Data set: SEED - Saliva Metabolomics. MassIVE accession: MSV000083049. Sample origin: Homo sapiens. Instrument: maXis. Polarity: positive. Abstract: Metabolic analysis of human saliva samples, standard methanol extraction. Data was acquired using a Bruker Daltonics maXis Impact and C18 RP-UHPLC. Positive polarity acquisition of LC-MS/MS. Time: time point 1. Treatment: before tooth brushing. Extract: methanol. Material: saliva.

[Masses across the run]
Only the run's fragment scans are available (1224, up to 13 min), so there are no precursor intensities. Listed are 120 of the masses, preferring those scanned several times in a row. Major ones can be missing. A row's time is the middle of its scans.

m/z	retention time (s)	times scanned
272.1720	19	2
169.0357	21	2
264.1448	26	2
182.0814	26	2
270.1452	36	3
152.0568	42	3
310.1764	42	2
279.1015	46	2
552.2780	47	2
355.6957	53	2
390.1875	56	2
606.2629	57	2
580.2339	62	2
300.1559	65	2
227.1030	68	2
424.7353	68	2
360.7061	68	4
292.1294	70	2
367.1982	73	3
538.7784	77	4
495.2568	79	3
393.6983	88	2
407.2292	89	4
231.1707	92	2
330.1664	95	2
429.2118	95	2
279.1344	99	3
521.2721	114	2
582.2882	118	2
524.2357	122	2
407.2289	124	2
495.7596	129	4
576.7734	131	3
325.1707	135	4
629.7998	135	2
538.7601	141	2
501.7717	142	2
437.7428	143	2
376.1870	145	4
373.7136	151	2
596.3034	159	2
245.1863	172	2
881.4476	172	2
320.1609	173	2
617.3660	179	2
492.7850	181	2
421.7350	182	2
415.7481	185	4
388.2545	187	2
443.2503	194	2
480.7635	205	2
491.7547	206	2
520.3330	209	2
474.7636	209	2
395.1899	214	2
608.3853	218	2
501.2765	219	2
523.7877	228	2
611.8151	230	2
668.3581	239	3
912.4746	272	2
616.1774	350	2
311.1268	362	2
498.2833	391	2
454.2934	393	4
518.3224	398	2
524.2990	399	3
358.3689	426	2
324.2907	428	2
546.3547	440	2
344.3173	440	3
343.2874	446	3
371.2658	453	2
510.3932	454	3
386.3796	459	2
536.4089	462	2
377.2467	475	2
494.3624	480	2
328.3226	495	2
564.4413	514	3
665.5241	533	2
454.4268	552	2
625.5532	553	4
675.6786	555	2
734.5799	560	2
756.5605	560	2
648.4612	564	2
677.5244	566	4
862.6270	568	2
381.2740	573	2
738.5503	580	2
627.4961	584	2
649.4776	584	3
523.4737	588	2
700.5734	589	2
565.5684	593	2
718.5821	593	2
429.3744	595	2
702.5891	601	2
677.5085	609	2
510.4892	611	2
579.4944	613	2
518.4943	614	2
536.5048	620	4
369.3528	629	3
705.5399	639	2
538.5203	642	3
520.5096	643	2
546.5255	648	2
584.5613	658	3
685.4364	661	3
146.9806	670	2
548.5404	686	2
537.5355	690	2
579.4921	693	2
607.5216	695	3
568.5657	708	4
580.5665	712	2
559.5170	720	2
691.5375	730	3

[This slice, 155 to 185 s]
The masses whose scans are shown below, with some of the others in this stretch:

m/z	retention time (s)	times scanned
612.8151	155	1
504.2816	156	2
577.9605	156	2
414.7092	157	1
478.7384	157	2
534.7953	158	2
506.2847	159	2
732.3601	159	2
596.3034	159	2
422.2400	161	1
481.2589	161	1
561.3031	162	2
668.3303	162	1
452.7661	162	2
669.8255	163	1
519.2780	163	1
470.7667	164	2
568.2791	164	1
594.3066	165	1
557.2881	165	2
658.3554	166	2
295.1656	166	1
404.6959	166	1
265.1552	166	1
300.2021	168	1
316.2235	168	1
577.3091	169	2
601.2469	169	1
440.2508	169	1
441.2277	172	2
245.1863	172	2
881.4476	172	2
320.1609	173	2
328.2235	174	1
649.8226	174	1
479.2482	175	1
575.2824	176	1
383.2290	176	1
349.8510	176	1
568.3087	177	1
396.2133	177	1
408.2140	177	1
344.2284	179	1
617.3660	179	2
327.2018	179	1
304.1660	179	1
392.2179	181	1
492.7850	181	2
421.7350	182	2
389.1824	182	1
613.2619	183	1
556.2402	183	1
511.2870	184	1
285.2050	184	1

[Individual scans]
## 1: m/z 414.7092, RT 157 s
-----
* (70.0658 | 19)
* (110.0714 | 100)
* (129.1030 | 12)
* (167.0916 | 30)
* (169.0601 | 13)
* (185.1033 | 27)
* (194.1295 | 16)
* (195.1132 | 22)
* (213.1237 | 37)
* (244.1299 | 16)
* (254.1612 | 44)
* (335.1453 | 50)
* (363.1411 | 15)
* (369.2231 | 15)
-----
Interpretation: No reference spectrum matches. No formula scored well. Low-mass fragments fit 129.1030 C6H13N2O+, 110.0714 C5H8N3+, 70.0658 C4H8N+. Possible markers: 110.0714 (histidine immonium), 70.0658 (proline immonium).

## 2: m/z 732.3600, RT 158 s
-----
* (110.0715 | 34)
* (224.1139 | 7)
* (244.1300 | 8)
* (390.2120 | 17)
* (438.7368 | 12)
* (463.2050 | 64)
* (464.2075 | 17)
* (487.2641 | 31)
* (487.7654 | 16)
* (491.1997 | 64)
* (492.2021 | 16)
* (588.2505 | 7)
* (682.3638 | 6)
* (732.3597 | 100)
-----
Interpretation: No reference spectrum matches. No formula scored well. Low-mass fragments fit 110.0715 C5H8N3+. Possible markers: 110.0715 (histidine immonium).

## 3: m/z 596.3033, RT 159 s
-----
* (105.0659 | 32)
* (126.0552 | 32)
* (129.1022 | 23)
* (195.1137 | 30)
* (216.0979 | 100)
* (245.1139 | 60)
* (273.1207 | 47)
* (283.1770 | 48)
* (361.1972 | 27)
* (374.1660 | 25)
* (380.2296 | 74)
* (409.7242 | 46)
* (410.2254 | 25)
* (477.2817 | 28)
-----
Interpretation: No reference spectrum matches. No formula scored well. Low-mass fragments fit 126.0552 C6H8NO2+, 105.0659 C3H9N2O2+.

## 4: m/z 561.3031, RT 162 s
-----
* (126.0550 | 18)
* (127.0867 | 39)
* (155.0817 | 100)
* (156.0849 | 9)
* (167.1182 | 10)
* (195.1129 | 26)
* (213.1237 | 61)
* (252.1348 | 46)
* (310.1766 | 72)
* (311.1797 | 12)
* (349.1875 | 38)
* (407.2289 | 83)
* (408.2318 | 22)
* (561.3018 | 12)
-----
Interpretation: C27H41N6O7+; most likely C27H40N6O7 as [M+H]+. No structure assigned. Estimated probability 0.99. Class: Polypeptides.
Candidates for C27H40N6O7 [M+H]+, with the chance of each: NCC(=O)N1CCCC1C(=O)N1CCCC1C(=O)N1CCCC1C(=O)N1CCCC1C(=O)N1CCCC1C(=O)O: 0.47; O=C(NCC(=O)N1CCCC1C(=O)N1CCCC1C(=O)N1CCCC1C(=O)N1CCCC1C(=O)O)C1CCCN1 (in silico): 0.06; other: 0.47
Assigned peaks: 126.0550 C6H8NO2+; 127.0867 C6H11N2O+; 155.0817 C7H11N2O2+; 167.1182 C9H15N2O+; 195.1129 C10H15N2O2+; 213.1237 C10H17N2O3+; 252.1348 C12H18N3O3+; 310.1766 C15H24N3O4+; 349.1875 C17H25N4O4+; 407.2289 C20H31N4O5+; 561.3018 C27H41N6O7+ (precursor)

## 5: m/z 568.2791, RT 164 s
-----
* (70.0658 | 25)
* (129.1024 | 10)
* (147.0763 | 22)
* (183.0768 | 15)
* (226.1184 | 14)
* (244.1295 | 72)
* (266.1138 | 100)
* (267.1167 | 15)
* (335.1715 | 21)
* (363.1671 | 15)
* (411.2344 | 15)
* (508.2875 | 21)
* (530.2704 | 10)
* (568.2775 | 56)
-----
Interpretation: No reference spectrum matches. No formula scored well. Low-mass fragments fit 147.0763 C5H11N2O3+, 70.0658 C4H8N+. Possible markers: 70.0658 (proline immonium).

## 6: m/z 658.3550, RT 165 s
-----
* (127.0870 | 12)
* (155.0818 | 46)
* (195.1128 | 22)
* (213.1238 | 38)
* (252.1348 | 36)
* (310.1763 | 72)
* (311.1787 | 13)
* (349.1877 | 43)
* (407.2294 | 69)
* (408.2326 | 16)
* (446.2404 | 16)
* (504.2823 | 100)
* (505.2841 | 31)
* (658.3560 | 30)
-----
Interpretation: C32H48N7O8+; most likely C32H47N7O8 as [M+H]+. No structure assigned. Estimated probability 0.99.
Candidates for C32H47N7O8 [M+H]+, with the chance of each: NCC(=O)N1CCCC1C(=O)N1CCCC1C(=O)N1CCCC1C(=O)N1CCCC1C(=O)N1CCCC1C(=O)N1CCCC1C(=O)O (in silico): 0.18; other: 0.82
Assigned peaks: 127.0870 C6H11N2O+; 155.0818 C7H11N2O2+; 195.1128 C10H15N2O2+; 213.1238 C10H17N2O3+; 252.1348 C12H18N3O3+; 310.1763 C15H24N3O4+; 407.2294 C20H31N4O5+; 446.2404 C22H32N5O5+; 504.2823 C25H38N5O6+; 658.3560 C32H48N7O8+ (precursor)

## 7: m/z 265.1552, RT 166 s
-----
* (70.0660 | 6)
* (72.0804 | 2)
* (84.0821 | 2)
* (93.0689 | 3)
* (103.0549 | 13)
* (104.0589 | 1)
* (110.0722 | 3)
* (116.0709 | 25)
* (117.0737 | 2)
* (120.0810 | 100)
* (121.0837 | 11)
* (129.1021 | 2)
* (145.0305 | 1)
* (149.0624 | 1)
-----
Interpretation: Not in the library, but it fragments like Phenylalanylisoleucine (CCC(C)C(NC(=O)C(N)Cc1ccccc1)C(=O)O) offset by -14.0157 = -CH2. Likely C14H20N2O3, observed as [M+H]+. Probably one CH2 fewer (demethylated form or lower homolog); the site is not known. The formula is firmer than the structure.
Assigned peaks: 70.0660 C4H8N+; 72.0804 C4H10N+; 103.0549 C8H7+; 116.0709 C5H10NO2+; 120.0810 C8H10N+

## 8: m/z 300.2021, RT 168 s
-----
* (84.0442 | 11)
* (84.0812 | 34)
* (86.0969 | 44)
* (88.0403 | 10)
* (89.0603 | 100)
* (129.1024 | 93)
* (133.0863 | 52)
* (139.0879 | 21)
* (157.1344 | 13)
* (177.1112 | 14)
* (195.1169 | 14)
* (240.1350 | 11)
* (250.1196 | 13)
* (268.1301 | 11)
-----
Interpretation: Composition C12H30NO7+; not identified further. Estimated probability 0.92. Class: Organooxygen compounds. A better scan would help confirm this.
Assigned peaks: 89.0603 C4H9O2+; 133.0863 C6H13O3+

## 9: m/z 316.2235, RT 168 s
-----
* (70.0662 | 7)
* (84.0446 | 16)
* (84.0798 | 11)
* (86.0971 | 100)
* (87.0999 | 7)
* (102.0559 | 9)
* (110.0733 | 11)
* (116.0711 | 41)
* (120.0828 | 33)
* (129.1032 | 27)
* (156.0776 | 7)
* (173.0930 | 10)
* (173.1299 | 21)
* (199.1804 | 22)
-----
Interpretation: C15H30N3O4+; most likely C15H29N3O4 as [M+H]+. No structure assigned. A better scan would help confirm this. Estimated probability 0.92.
Assigned peaks: 70.0662 C4H8N+; 84.0446 C4H6NO+; 86.0971 C5H12N+; 102.0559 C4H8NO2+; 116.0711 C5H10NO2+; 129.1032 C6H13N2O+; 156.0776 C6H10N3O2+; 173.0930 C7H13N2O3+; 173.1299 C8H17N2O2+; 199.1804 C11H23N2O+

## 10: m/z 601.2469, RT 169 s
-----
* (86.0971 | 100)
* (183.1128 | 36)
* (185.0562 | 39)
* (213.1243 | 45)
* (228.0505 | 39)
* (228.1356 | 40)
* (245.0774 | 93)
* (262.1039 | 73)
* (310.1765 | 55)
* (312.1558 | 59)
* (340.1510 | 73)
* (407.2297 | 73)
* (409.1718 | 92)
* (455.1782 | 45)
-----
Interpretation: Ion formula probably C24H37N6O12+. Estimated probability 0.52.
Assigned peaks: 86.0971 C5H12N+; 183.1128 C9H15N2O2+; 185.0562 C7H9N2O4+; 213.1243 C10H17N2O3+; 228.0505 C9H10NO6+; 228.1356 C10H18N3O3+; 245.0774 C9H13N2O6+; 262.1039 C9H16N3O6+; 310.1765 C15H24N3O4+; 312.1558 C14H22N3O5+; 340.1510 C15H22N3O6+; 455.1782 C19H27N4O9+

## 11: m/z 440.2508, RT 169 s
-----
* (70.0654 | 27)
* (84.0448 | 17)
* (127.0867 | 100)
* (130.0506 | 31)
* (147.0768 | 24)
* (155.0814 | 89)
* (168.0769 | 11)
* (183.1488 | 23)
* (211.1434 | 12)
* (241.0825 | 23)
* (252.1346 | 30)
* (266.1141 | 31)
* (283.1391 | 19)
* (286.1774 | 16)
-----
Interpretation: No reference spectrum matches. No formula scored well. Low-mass fragments fit 168.0769 C7H10N3O2+, 147.0768 C5H11N2O3+, 130.0506 C5H8NO3+, 84.0448 C4H6NO+, 70.0654 C4H8N+. Possible markers: 84.0448 (glutamate or glutamine fragment), 70.0654 (proline immonium).

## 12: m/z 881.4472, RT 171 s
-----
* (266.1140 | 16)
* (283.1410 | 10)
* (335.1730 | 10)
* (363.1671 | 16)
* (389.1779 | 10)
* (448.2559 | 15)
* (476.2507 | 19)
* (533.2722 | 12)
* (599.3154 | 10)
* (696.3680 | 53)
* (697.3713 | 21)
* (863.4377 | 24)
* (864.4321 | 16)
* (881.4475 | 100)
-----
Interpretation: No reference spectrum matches. No formula scored well. Losses from the precursor: H2O to 863.4377.

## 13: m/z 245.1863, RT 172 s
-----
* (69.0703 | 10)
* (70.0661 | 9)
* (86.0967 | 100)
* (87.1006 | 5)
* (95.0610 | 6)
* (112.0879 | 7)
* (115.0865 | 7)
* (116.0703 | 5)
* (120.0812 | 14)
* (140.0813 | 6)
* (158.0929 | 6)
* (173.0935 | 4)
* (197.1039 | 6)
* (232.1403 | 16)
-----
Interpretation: C12H25N2O3+; most likely C12H24N2O3 as [M+H]+. No structure assigned. Estimated probability 0.84.
Assigned peaks: 69.0703 C5H9+; 70.0661 C4H8N+; 86.0967 C5H12N+; 95.0610 C5H7N2+; 115.0865 C5H11N2O+; 116.0703 C5H10NO2+; 120.0812 C8H10N+; 173.0935 C7H13N2O3+

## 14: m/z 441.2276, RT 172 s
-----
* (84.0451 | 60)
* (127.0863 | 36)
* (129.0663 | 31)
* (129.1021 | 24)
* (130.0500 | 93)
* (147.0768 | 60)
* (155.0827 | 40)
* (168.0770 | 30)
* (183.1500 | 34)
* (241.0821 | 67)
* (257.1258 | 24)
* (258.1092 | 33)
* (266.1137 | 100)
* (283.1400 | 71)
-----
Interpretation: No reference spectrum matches. No formula scored well. Low-mass fragments fit 168.0770 C7H10N3O2+, 147.0768 C5H11N2O3+, 130.0500 C5H8NO3+, 129.0663 C5H9N2O2+, 84.0451 C4H6NO+. Possible markers: 84.0451 (glutamate or glutamine fragment).

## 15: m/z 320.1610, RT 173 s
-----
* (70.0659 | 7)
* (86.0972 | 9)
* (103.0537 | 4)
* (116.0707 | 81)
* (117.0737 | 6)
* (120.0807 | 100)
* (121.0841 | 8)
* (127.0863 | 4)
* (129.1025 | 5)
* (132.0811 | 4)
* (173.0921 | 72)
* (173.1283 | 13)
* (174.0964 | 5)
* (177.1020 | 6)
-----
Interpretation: [M+H]+ of C16H21N3O4; probably Phe-Gly-Pro, NC(Cc1ccccc1)C(=O)NCC(=O)N1CCCC1C(=O)O or a near isomer. Estimated probability 0.74. Class: Carboxylic acids and derivatives.
Assigned peaks: 70.0659 C4H8N+; 86.0972 C5H12N+; 116.0707 C5H10NO2+; 120.0807 C8H10N+; 127.0863 C6H11N2O+; 129.1025 C6H13N2O+; 173.0921 C7H13N2O3+; 173.1283 C8H17N2O2+; 177.1020 C10H13N2O+

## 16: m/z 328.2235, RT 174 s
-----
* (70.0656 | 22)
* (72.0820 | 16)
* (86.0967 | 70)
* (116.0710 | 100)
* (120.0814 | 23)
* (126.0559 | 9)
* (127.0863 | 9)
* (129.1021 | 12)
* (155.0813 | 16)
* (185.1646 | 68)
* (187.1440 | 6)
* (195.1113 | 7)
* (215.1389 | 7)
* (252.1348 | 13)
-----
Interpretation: C16H30N3O4+; most likely C16H29N3O4 as [M+H]+. No structure assigned. Estimated probability 0.94.
Candidates for C16H29N3O4 [M+H]+, with the chance of each: Ile-Val-Pro, CCC(C)C(N)C(=O)NC(C(=O)N1CCCC1C(=O)O)C(C)C: 0.10; Val-Ile-Pro, CCC(C)C(NC(=O)C(N)C(C)C)C(=O)N1CCCC1C(=O)O: 0.08; Leu-Val-Pro, CC(C)CC(N)C(=O)NC(C(=O)N1CCCC1C(=O)O)C(C)C: 0.06; Val-Leu-Pro, CC(C)CC(NC(=O)C(N)C(C)C)C(=O)N1CCCC1C(=O)O: 0.04; other: 0.72
Assigned peaks: 70.0656 C4H8N+; 86.0967 C5H12N+; 116.0710 C5H10NO2+; 120.0814 C8H10N+; 126.0559 C6H8NO2+; 127.0863 C6H11N2O+; 129.1021 C6H13N2O+; 155.0813 C7H11N2O2+; 185.1646 C10H21N2O+; 187.1440 C9H19N2O2+; 215.1389 C10H19N2O3+

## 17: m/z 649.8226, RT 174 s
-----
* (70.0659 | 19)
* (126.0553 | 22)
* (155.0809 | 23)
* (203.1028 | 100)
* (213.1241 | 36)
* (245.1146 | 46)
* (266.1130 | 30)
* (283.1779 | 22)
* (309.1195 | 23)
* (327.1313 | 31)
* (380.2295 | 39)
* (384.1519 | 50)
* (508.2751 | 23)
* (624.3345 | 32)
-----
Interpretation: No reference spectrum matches. No formula scored well. Low-mass fragments fit 126.0553 C6H8NO2+, 70.0659 C4H8N+. Possible markers: 70.0659 (proline immonium).

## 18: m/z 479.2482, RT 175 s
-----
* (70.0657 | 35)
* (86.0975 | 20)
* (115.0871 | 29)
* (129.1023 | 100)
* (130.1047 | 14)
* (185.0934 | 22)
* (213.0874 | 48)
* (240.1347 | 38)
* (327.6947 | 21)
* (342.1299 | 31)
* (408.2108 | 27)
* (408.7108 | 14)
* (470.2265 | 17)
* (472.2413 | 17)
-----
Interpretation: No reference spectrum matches. No formula scored well. Low-mass fragments fit 115.0871 C5H11N2O+, 70.0657 C4H8N+. Possible markers: 70.0657 (proline immonium).

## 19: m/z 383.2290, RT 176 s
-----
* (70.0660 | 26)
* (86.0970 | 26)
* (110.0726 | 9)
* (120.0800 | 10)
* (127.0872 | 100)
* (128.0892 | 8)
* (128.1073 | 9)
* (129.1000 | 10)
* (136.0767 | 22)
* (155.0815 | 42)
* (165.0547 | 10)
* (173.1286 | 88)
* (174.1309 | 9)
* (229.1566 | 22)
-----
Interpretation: C18H31N4O5+; most likely C18H30N4O5 as [M+H]+. No structure assigned. A better scan would help confirm this. Estimated probability 0.90.
Assigned peaks: 70.0660 C4H8N+; 86.0970 C5H12N+; 127.0872 C6H11N2O+; 128.1073 C7H14NO+; 136.0767 C8H10NO+; 155.0815 C7H11N2O2+; 165.0547 C9H9O3+; 173.1286 C8H17N2O2+

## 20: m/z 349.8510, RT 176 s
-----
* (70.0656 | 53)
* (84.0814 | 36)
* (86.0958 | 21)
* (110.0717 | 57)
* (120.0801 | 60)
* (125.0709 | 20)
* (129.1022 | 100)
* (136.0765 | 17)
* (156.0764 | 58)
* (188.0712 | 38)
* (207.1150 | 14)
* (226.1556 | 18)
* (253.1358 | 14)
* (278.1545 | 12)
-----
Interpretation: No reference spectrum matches. No formula scored well. Low-mass fragments fit 136.0765 C8H10NO+, 110.0717 C5H8N3+, 84.0814 C5H10N+, 70.0656 C4H8N+. Possible markers: 136.0765 (tyrosine immonium), 110.0717 (histidine immonium), 84.0814 (lysine or pipecolate immonium).

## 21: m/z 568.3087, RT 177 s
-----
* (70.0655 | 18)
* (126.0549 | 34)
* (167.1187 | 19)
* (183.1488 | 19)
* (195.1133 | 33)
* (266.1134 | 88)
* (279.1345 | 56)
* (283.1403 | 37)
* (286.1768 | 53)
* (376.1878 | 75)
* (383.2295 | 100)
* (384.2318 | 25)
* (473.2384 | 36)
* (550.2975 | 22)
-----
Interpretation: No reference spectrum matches. No formula scored well. Losses from the precursor: H2O to 550.2975. Low-mass fragments fit 167.1187 C9H15N2O+, 70.0655 C4H8N+. Possible markers: 70.0655 (proline immonium).

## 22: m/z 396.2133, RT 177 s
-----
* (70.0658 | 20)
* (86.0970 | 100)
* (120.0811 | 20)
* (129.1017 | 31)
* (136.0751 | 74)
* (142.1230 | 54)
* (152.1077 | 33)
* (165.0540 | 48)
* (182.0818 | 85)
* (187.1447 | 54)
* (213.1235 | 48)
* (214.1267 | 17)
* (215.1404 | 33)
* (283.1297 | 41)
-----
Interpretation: Tentatively Ile-Thr-Tyr, CCC(C)C(N)C(=O)NC(C(=O)NC(Cc1ccc(O)cc1)C(=O)O)C(C)O or a related isomer (C19H29N3O6, [M+H]+). Estimated probability 0.52. Class: Polypeptides.
Assigned peaks: 70.0658 C4H8N+; 86.0970 C5H12N+; 120.0811 C8H10N+; 129.1017 C6H13N2O+; 142.1230 C8H16NO+; 152.1077 C9H14NO+; 165.0540 C7H7N3O2+•; 182.0818 C9H12NO3+; 187.1447 C9H19N2O2+; 213.1235 C10H17N2O3+; 215.1404 C10H19N2O3+; 283.1297 C13H19N2O5+

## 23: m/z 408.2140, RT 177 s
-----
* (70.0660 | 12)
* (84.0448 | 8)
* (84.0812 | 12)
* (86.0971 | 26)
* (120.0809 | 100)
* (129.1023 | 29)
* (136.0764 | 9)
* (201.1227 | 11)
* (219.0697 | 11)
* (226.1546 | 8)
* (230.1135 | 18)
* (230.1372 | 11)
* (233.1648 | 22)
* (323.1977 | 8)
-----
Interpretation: Ion formula probably C20H30N3O6+. Estimated probability 0.54.
Candidates for C20H29N3O6 [M+H]+, with the chance of each: Leu-Phe-Glu, CC(C)CC(N)C(=O)NC(Cc1ccccc1)C(=O)NC(CCC(=O)O)C(=O)O: 0.15; Phe-Leu-Glu, CC(C)CC(NC(=O)C(N)Cc1ccccc1)C(=O)NC(CCC(=O)O)C(=O)O: 0.08; Phe-Ile-Glu, CCC(C)C(NC(=O)C(N)Cc1ccccc1)C(=O)NC(CCC(=O)O)C(=O)O: 0.06; Phe-Glu-Ile, CCC(C)C(NC(=O)C(CCC(=O)O)NC(=O)C(N)Cc1ccccc1)C(=O)O: 0.06; Phe-Glu-Leu, CC(C)CC(NC(=O)C(CCC(=O)O)NC(=O)C(N)Cc1ccccc1)C(=O)O: 0.04; other: 0.61
Assigned peaks: 70.0660 C4H8N+; 84.0448 C4H6NO+; 84.0812 C5H10N+; 86.0971 C5H12N+; 120.0809 C8H10N+; 129.1023 C6H13N2O+; 136.0764 C8H10NO+; 230.1135 C9H16N3O4+; 233.1648 C14H21N2O+; 323.1977 C17H27N2O4+

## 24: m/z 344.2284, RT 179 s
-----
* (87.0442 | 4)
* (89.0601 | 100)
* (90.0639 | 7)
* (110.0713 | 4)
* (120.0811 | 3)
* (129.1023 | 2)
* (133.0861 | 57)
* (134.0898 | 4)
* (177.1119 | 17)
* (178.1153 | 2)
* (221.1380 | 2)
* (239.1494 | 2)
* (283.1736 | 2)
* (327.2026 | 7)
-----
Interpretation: Best structure, with high confidence: heptaethylene glycol, OCCOCCOCCOCCOCCOCCOCCO (C14H30O8, [M+NH4]+). Estimated probability 0.96. Class: Organooxygen compounds.
Candidates for C14H30O8 [M+NH4]+, with the chance of each: heptaethylene glycol, OCCOCCOCCOCCOCCOCCOCCO: 0.96; other: 0.04
Assigned peaks: 89.0601 C4H9O2+ (*CCOCCO); 133.0861 C6H13O3+ (*CCOCCOCCO); 177.1119 C8H17O4+ (*CCOCCOCCOCCO); 327.2026 C14H31O8+

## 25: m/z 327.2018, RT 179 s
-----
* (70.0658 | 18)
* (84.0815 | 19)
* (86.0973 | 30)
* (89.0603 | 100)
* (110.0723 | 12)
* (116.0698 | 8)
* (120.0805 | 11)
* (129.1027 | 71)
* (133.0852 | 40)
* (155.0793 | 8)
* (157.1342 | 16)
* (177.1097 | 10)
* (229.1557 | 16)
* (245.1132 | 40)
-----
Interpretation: Comes out with scan 24, and together they fit one molecule, C14H30O8, as [M+NH4]+ there and [M+H]+ here. Without that clue: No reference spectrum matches. No formula scored well. Low-mass fragments fit 157.1342 C8H17N2O+, 129.1027 C6H13N2O+, 120.0805 C8H10N+, 89.0603 C4H9O2+, 86.0973 C5H12N+, 84.0815 C5H10N+, 70.0658 C4H8N+. Possible markers: 89.0603 (polyethylene glycol unit), 86.0973 (leucine or isoleucine immonium), 84.0815 (lysine or pipecolate immonium).

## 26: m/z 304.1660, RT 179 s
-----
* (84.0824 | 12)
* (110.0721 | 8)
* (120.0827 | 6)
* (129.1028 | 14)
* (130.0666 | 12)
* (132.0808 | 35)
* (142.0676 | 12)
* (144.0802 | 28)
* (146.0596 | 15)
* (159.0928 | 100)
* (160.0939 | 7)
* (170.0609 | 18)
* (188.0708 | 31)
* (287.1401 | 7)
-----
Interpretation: Tentatively tryptophylvaline, CC(C)C(NC(=O)C(N)Cc1c[nH]c2ccccc12)C(=O)O or a related isomer (C16H21N3O3, [M+H]+). Estimated probability 0.68. Class: Carboxylic acids and derivatives. A better scan would help confirm this.
Assigned peaks: 110.0721 C5H8N3+; 129.1028 C6H13N2O+; 130.0666 C9H8N+; 132.0808 C9H10N+; 146.0596 C9H8NO+; 159.0928 C10H11N2+; 170.0609 C11H8NO+; 188.0708 C11H10NO2+; 287.1401 C16H19N2O3+

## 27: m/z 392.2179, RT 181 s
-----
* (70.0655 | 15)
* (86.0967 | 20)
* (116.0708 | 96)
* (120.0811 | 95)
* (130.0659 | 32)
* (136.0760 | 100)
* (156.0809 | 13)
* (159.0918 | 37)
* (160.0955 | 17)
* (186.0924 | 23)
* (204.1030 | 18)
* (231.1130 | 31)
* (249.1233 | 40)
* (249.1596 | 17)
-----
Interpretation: Tentatively Tyr-Ile-Pro, CCC(C)C(NC(=O)C(N)Cc1ccc(O)cc1)C(=O)N1CCCC1C(=O)O or a related isomer (C20H29N3O5, [M+H]+). Estimated probability 0.52. Class: Carboxylic acids and derivatives.
Candidates for C20H29N3O5 [M+H]+, with the chance of each: Tyr-Ile-Pro, CCC(C)C(NC(=O)C(N)Cc1ccc(O)cc1)C(=O)N1CCCC1C(=O)O: 0.15; Leu-Tyr-Pro, CC(C)CC(N)C(=O)NC(Cc1ccc(O)cc1)C(=O)N1CCCC1C(=O)O: 0.12; Tyr-Leu-Pro, CC(C)CC(NC(=O)C(N)Cc1ccc(O)cc1)C(=O)N1CCCC1C(=O)O: 0.08; Ile-Tyr-Pro, CCC(C)C(N)C(=O)NC(Cc1ccc(O)cc1)C(=O)N1CCCC1C(=O)O: 0.04; other: 0.61
Assigned peaks: 70.0655 C4H8N+; 86.0967 C5H12N+; 116.0708 C5H10NO2+; 120.0811 C8H10N+; 130.0659 C9H8N+; 136.0760 C8H10NO+; 156.0809 C11H10N+; 159.0918 C10H11N2+; 186.0924 C12H12NO+; 204.1030 C12H14NO2+; 231.1130 C13H15N2O2+; 249.1233 C13H17N2O3+; 249.1596 C14H21N2O2+

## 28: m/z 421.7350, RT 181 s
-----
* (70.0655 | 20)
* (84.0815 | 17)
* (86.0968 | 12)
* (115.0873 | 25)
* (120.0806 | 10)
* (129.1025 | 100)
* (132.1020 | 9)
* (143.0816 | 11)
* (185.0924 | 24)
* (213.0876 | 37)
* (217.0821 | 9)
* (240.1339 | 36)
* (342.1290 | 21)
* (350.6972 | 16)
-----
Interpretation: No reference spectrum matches. No formula scored well. Low-mass fragments fit 143.0816 C6H11N2O2+, 129.1025 C6H13N2O+, 120.0806 C8H10N+, 115.0873 C5H11N2O+, 86.0968 C5H12N+, 84.0815 C5H10N+, 70.0655 C4H8N+. Possible markers: 84.0815 (lysine or pipecolate immonium), 70.0655 (proline immonium).

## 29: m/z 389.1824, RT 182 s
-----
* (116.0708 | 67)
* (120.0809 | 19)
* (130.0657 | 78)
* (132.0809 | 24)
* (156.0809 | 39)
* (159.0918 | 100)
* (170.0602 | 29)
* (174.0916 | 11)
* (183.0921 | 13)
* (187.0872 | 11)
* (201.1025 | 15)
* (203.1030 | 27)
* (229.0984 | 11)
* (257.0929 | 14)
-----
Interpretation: [M+H]+ of C19H24N4O5; probably NC(Cc1c[nH]c2ccccc12)C(=O)NC(CO)C(=O)N1CCCC1C(=O)O or a near isomer. Estimated probability 0.78. Class: Carboxylic acids and derivatives.
Assigned peaks: 116.0708 C5H10NO2+; 120.0809 C8H10N+; 130.0657 C9H8N+; 132.0809 C9H10N+; 156.0809 C11H10N+; 159.0918 C10H11N2+; 170.0602 C11H8NO+; 174.0916 C11H12NO+; 183.0921 C12H11N2+; 187.0872 C11H11N2O+; 201.1025 C12H13N2O+; 203.1030 C8H15N2O4+; 229.0984 C13H13N2O2+; 257.0929 C14H13N2O3+

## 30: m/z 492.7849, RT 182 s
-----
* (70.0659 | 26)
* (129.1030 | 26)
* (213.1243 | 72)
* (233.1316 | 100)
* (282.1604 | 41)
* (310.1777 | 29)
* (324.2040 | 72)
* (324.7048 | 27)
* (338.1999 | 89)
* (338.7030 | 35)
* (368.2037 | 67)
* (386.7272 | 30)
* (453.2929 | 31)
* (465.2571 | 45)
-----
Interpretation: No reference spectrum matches. No formula scored well. Low-mass fragments fit 129.1030 C6H13N2O+, 70.0659 C4H8N+. Possible markers: 70.0659 (proline immonium).

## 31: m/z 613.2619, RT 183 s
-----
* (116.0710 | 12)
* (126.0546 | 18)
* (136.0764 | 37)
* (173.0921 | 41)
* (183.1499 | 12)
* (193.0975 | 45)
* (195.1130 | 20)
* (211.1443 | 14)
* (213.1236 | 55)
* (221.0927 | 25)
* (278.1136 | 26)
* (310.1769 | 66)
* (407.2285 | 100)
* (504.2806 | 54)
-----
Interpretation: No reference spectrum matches. No formula scored well. Low-mass fragments fit 173.0921 C7H13N2O3+, 136.0764 C8H10NO+, 116.0710 C5H10NO2+. Possible markers: 136.0764 (tyrosine immonium).

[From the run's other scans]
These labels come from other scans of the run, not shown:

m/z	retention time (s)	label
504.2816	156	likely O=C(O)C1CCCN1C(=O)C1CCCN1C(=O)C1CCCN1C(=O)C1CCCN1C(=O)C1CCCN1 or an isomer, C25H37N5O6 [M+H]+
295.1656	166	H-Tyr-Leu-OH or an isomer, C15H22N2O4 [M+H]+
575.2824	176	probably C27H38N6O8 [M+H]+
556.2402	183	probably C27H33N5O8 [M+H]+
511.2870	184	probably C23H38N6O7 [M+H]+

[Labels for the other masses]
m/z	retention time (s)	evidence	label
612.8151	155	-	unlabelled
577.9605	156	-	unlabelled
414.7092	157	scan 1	unlabelled
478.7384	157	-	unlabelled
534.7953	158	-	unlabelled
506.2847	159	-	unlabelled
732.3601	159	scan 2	unlabelled
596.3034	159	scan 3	unlabelled
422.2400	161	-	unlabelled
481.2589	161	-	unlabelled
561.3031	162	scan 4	probably C27H40N6O7 [M+H]+
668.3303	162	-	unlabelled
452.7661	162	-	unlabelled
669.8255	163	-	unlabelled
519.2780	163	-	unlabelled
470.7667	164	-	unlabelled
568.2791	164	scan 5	unlabelled
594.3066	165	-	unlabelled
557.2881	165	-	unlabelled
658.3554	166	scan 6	probably C32H47N7O8 [M+H]+
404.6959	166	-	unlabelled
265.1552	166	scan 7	probably C14H20N2O3 [M+H]+
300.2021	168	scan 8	probably C12H30NO7+
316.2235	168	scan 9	probably C15H29N3O4 [M+H]+
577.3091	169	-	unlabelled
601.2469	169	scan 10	tentatively C24H37N6O12+
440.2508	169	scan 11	unlabelled
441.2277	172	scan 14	unlabelled
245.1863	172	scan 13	probably C12H24N2O3 [M+H]+
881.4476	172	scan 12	unlabelled
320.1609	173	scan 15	likely Phe-Gly-Pro or an isomer, C16H21N3O4 [M+H]+
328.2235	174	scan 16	probably C16H29N3O4 [M+H]+
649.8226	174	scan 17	unlabelled
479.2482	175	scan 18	unlabelled
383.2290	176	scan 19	probably C18H30N4O5 [M+H]+
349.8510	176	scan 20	unlabelled
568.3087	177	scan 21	unlabelled
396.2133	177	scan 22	tentatively Ile-Thr-Tyr or an isomer, C19H29N3O6 [M+H]+
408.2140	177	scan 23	tentatively C20H30N3O6+
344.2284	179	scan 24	heptaethylene glycol, C14H30O8 [M+NH4]+, usually a lab contaminant
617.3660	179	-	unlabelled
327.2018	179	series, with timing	probably [M+H]+ of the molecule that gives 344.2284 (heptaethylene glycol), usually a lab contaminant
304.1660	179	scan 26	tentatively tryptophylvaline or an isomer, C16H21N3O3 [M+H]+
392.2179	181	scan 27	tentatively Tyr-Ile-Pro or an isomer, C20H29N3O5 [M+H]+
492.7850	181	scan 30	unlabelled
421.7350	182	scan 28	unlabelled
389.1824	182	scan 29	likely NC(Cc1c[nH]c2ccccc12)C(=O)NC(CO)C(=O)N1CCCC1C(=O)O or an isomer, C19H24N4O5 [M+H]+
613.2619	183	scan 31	unlabelled
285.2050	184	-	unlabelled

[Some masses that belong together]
- At 179 s, 2 masses probably come from one molecule, heptaethylene glycol (C14H30O8), usually a lab contaminant: 344.2284 [M+NH4]+ and 327.2018 [M+H]+.